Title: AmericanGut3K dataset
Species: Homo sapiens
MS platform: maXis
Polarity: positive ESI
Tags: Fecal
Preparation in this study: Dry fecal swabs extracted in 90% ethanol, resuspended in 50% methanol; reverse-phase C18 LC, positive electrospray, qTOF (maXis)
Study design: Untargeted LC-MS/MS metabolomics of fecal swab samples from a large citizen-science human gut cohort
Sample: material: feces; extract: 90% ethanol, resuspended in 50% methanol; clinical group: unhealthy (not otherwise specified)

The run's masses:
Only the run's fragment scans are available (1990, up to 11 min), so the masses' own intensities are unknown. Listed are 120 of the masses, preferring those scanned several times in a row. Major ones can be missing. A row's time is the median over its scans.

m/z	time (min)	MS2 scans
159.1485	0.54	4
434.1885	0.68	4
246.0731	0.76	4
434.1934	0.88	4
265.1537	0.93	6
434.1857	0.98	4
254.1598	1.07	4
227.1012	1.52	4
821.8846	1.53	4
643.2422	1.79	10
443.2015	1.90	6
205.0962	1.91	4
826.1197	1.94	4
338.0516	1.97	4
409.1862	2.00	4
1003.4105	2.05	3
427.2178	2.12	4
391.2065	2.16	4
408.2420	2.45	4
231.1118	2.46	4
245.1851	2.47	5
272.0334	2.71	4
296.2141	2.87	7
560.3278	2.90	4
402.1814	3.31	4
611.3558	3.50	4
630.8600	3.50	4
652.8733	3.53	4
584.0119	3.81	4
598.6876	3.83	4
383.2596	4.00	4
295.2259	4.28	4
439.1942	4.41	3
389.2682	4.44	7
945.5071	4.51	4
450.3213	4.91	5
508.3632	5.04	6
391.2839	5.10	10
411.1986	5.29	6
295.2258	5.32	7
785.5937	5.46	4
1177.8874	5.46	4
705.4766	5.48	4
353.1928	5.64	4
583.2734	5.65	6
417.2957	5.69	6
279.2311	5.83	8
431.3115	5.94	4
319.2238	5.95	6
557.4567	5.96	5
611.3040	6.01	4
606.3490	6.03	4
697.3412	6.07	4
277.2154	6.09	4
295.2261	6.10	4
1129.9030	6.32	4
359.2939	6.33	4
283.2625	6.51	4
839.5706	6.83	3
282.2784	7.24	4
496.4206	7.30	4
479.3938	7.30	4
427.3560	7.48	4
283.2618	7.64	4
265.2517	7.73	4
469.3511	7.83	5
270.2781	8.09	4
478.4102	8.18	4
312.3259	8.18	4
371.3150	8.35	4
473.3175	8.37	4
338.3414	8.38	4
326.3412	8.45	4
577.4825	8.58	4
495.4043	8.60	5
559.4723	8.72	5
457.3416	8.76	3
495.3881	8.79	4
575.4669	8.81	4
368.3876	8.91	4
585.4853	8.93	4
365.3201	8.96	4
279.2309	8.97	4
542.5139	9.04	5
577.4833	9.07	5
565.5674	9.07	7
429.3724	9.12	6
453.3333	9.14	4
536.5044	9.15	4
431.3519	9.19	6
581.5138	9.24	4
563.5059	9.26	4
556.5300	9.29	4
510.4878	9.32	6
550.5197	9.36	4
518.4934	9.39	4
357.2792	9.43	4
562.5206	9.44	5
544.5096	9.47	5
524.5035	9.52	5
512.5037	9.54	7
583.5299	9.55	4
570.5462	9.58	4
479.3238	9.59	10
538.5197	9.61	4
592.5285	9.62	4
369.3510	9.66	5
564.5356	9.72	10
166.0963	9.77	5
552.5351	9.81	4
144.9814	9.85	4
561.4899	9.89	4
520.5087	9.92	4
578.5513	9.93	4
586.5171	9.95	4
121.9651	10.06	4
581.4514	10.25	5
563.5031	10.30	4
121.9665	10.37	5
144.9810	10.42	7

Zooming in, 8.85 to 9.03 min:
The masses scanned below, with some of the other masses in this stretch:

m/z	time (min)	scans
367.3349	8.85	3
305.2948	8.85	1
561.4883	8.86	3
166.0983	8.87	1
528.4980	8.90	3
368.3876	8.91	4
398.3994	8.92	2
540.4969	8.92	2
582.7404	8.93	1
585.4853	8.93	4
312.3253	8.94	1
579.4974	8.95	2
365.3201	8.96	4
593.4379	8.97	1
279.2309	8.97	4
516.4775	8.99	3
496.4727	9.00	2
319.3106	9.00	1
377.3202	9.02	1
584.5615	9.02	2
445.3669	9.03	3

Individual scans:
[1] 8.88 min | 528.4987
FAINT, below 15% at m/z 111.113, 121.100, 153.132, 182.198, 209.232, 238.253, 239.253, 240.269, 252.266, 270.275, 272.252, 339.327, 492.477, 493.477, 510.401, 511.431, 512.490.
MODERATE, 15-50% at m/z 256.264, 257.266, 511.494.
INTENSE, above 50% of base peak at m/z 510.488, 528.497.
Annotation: C32H66NO4+; most likely C32H65NO4 as [M+H]+. No structure assigned. Likely class: Sphingolipids.
Peak formulas, by exact mass:
  528.497 C32H66NO4+ (precursor)
  510.488 C32H64NO3+ (H2O lost)
  492.477 C32H62NO2+ (2 H2O lost)
  256.264 C16H34NO+
  252.266 C17H34N+
  240.269 C16H34N+
  238.253 C16H32N+
  121.100 C9H13+

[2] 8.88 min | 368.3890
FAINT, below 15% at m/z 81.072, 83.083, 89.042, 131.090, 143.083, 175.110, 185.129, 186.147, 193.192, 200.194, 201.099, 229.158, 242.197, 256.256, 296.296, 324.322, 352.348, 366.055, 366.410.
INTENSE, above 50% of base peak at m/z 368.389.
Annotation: Tentative composition C24H50NO+. A better scan would help confirm this.

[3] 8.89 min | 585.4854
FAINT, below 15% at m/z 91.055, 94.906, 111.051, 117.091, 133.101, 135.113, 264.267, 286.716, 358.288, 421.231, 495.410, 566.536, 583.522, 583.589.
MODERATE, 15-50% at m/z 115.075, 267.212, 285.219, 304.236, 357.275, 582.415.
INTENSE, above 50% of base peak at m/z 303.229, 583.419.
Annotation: Tentative composition C38H65O4+.

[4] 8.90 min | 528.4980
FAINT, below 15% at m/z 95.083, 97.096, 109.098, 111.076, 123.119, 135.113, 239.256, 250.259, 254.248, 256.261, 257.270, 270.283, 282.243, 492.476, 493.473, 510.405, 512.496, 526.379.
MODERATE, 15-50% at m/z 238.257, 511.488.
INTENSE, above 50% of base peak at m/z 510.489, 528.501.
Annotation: Mass differences fit 2 H2O to 492.476.

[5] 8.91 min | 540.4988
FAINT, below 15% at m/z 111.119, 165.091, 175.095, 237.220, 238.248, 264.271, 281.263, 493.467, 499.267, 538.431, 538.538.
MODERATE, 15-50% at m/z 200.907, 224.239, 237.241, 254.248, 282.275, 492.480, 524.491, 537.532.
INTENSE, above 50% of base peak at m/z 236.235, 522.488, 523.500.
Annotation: The ion is C33H66NO4+.
Peak formulas, by exact mass:
  522.488 C33H64NO3+ (H2O lost)
  282.275 C18H36NO+
  254.248 C16H32NO+
  237.220 C16H29O+
  236.235 C16H30N+
  175.095 C8H15O4+
  165.091 C10H13O2+

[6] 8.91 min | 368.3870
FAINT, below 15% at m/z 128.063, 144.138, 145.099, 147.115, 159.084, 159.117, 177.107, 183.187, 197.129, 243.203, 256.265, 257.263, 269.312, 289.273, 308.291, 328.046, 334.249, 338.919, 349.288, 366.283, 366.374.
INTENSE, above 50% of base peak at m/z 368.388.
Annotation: Tentative composition C24H50NO+. A better scan would help confirm this.

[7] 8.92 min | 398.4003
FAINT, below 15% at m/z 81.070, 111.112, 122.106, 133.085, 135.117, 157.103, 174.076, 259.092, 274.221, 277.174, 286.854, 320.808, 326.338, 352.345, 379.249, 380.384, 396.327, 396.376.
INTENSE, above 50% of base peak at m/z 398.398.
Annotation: Tentative composition C25H52NO2+. A better scan would help confirm this.

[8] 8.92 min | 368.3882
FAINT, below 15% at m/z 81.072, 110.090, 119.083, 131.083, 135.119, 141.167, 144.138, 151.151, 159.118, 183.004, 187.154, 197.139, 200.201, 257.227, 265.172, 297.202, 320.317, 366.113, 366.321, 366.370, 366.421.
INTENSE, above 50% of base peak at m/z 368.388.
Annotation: Tentatively cethexonium, CCCCCCCCCCCCCCCC[N+](C)(C)C1CCCCC1O or a related isomer (C24H50NO, [M]+).

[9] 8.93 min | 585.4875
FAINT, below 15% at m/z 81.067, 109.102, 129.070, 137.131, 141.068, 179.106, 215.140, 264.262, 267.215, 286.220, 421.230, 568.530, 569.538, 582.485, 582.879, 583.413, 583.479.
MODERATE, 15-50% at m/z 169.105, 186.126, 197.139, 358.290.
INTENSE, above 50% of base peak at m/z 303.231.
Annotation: Tentative composition C38H65O4+.

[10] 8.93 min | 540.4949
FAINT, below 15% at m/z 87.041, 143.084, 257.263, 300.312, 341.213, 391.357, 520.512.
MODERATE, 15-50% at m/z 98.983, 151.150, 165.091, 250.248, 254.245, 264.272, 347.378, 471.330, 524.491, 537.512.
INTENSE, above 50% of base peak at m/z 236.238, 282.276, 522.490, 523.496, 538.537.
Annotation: Tentative composition C33H66NO4+.

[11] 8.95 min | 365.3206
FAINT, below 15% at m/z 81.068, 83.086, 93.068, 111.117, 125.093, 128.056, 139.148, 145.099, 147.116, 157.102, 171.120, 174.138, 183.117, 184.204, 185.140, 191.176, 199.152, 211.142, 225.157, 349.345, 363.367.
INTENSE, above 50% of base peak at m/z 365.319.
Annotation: Tentative composition C27H41+. A better scan would help confirm this.

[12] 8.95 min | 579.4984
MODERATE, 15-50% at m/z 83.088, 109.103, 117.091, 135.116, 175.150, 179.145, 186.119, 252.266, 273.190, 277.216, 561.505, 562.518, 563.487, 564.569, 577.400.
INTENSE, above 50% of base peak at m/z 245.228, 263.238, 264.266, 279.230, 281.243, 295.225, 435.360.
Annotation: Tentative composition C36H67O5+. Some main peaks are unassigned, so the spectrum may be mixed.

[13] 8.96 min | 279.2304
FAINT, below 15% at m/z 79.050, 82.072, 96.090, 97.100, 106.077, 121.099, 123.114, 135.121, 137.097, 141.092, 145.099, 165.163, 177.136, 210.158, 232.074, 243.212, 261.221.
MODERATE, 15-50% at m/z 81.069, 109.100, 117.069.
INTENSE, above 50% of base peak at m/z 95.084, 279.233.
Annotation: Tentative formulas, best first: C18H31O2+, score 0.89. Assuming C18H31O2+: fragments: 261.221 C18H29O+, 165.163 C12H21+, 121.099 C9H13+, 117.069 C9H9+, 109.100 C8H13+, 97.100 C7H13+, 95.084 C7H11+, 81.069 C6H9+.

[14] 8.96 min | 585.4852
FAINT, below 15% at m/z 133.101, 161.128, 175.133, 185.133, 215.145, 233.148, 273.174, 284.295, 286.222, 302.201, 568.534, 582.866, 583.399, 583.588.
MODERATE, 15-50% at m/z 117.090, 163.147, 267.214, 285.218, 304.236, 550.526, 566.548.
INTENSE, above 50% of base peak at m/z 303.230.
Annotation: Tentative composition C38H65O4+.
Peak formulas, by exact mass:
  303.230 C20H31O2+
  285.218 C20H29O+
  185.133 C14H17+
  175.133 C9H19O3+
  163.147 C12H19+
  133.101 C10H13+
  117.090 C6H13O2+

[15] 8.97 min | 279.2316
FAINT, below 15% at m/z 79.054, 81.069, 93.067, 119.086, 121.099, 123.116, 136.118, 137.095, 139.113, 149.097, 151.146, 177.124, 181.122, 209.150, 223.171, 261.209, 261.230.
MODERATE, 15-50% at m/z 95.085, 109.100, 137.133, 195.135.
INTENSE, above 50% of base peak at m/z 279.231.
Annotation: The ion is C18H31O2+.
Peak formulas, by exact mass:
  279.231 C18H31O2+ (precursor)
  195.135 C12H19O2+ (C6H12 lost)
  181.122 C11H17O2+ (C7H14 lost)
  151.146 C11H19+
  137.133 C10H17+
  137.095 C9H13O+
  123.116 C9H15+
  109.100 C8H13+
  95.085 C7H11+
  81.069 C6H9+
  79.054 C6H7+

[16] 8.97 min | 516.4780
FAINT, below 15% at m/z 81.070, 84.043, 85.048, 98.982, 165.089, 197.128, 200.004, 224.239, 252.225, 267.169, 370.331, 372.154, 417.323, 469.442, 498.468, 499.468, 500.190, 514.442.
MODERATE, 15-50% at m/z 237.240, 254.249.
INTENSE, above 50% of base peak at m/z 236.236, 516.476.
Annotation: Tentative composition C34H62NO2+.
Peak formulas, by exact mass:
  516.476 C34H62NO2+ (precursor)
  236.236 C16H30N+
  165.089 C10H13O2+
  84.043 C4H6NO+

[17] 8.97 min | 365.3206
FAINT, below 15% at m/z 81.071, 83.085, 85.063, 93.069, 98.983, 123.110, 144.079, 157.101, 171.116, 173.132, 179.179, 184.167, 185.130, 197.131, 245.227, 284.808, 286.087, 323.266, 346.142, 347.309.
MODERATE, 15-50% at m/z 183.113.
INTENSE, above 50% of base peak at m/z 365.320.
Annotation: Tentative composition C27H41+. A better scan would help confirm this.

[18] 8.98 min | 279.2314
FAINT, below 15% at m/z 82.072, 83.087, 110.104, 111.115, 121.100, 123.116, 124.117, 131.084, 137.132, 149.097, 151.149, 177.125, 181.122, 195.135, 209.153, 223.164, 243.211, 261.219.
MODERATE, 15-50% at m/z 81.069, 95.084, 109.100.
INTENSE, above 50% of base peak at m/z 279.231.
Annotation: The ion is C18H31O2+. Likely class: Fatty Acyls.
Peak formulas, by exact mass:
  279.231 C18H31O2+ (precursor)
  261.219 C18H29O+ (H2O lost)
  209.153 C13H21O2+ (C5H10 lost)
  181.122 C11H17O2+ (C7H14 lost)
  177.125 C12H17O+
  137.132 C10H17+
  131.084 C10H11+
  123.116 C9H15+
  121.100 C9H13+
  111.115 C8H15+
  109.100 C8H13+
  95.084 C7H11+
  81.069 C6H9+

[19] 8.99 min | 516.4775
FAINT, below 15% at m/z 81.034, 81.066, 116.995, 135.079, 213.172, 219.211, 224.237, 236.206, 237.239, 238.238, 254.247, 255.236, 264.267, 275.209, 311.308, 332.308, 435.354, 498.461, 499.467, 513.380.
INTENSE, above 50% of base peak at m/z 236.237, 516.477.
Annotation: C34H62NO2+; most likely C34H61NO2 as [M+H]+. No structure assigned.
Peak formulas, by exact mass:
  516.477 C34H62NO2+ (precursor)
  498.461 C34H60NO+ (H2O lost)
  264.267 C18H34N+
  254.247 C16H32NO+
  236.237 C16H30N+
  224.237 C15H30N+

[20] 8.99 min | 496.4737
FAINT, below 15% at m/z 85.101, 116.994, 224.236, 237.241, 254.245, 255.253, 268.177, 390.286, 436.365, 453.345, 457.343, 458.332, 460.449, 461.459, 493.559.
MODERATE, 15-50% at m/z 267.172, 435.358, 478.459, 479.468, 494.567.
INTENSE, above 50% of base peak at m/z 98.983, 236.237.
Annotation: Tentatively the lipid Cer 31:1;O2 (C31H61NO3, [M+H]+).
Peak formulas, by exact mass:
  478.459 C31H60NO2+ (H2O lost)
  254.245 C16H32NO+
  236.237 C16H30N+
  224.236 C15H30N+

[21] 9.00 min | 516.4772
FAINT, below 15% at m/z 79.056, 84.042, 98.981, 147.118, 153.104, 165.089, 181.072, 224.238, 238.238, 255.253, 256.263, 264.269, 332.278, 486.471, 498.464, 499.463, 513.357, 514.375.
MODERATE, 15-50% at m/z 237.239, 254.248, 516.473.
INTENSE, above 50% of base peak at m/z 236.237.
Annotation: Tentative composition C34H62NO2+.
Peak formulas, by exact mass:
  516.473 C34H62NO2+ (precursor)
  264.269 C18H34N+
  254.248 C16H32NO+
  236.237 C16H30N+
  165.089 C10H13O2+

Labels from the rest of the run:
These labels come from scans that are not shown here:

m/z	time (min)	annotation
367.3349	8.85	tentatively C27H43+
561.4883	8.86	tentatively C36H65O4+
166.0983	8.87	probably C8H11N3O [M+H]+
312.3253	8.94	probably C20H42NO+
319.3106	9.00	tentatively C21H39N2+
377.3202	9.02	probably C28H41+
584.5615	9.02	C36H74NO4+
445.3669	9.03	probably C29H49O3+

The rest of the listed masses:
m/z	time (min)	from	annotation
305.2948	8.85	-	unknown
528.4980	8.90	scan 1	probably C32H65NO4 [M+H]+
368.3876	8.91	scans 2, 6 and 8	tentatively cethexonium or an isomer, C24H50NO [M]+, usually a lab contaminant
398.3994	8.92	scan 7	tentatively C25H52NO2+
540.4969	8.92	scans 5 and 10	C33H66NO4+
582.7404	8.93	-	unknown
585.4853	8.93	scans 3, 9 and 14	tentatively C38H65O4+
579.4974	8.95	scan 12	tentatively C36H67O5+ (the spectrum may be mixed)
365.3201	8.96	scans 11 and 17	tentatively C27H41+
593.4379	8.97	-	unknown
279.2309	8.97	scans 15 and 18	C18H31O2+
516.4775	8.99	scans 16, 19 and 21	probably C34H61NO2 [M+H]+
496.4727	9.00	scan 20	tentatively Cer 31:1;O2, C31H61NO3 [M+H]+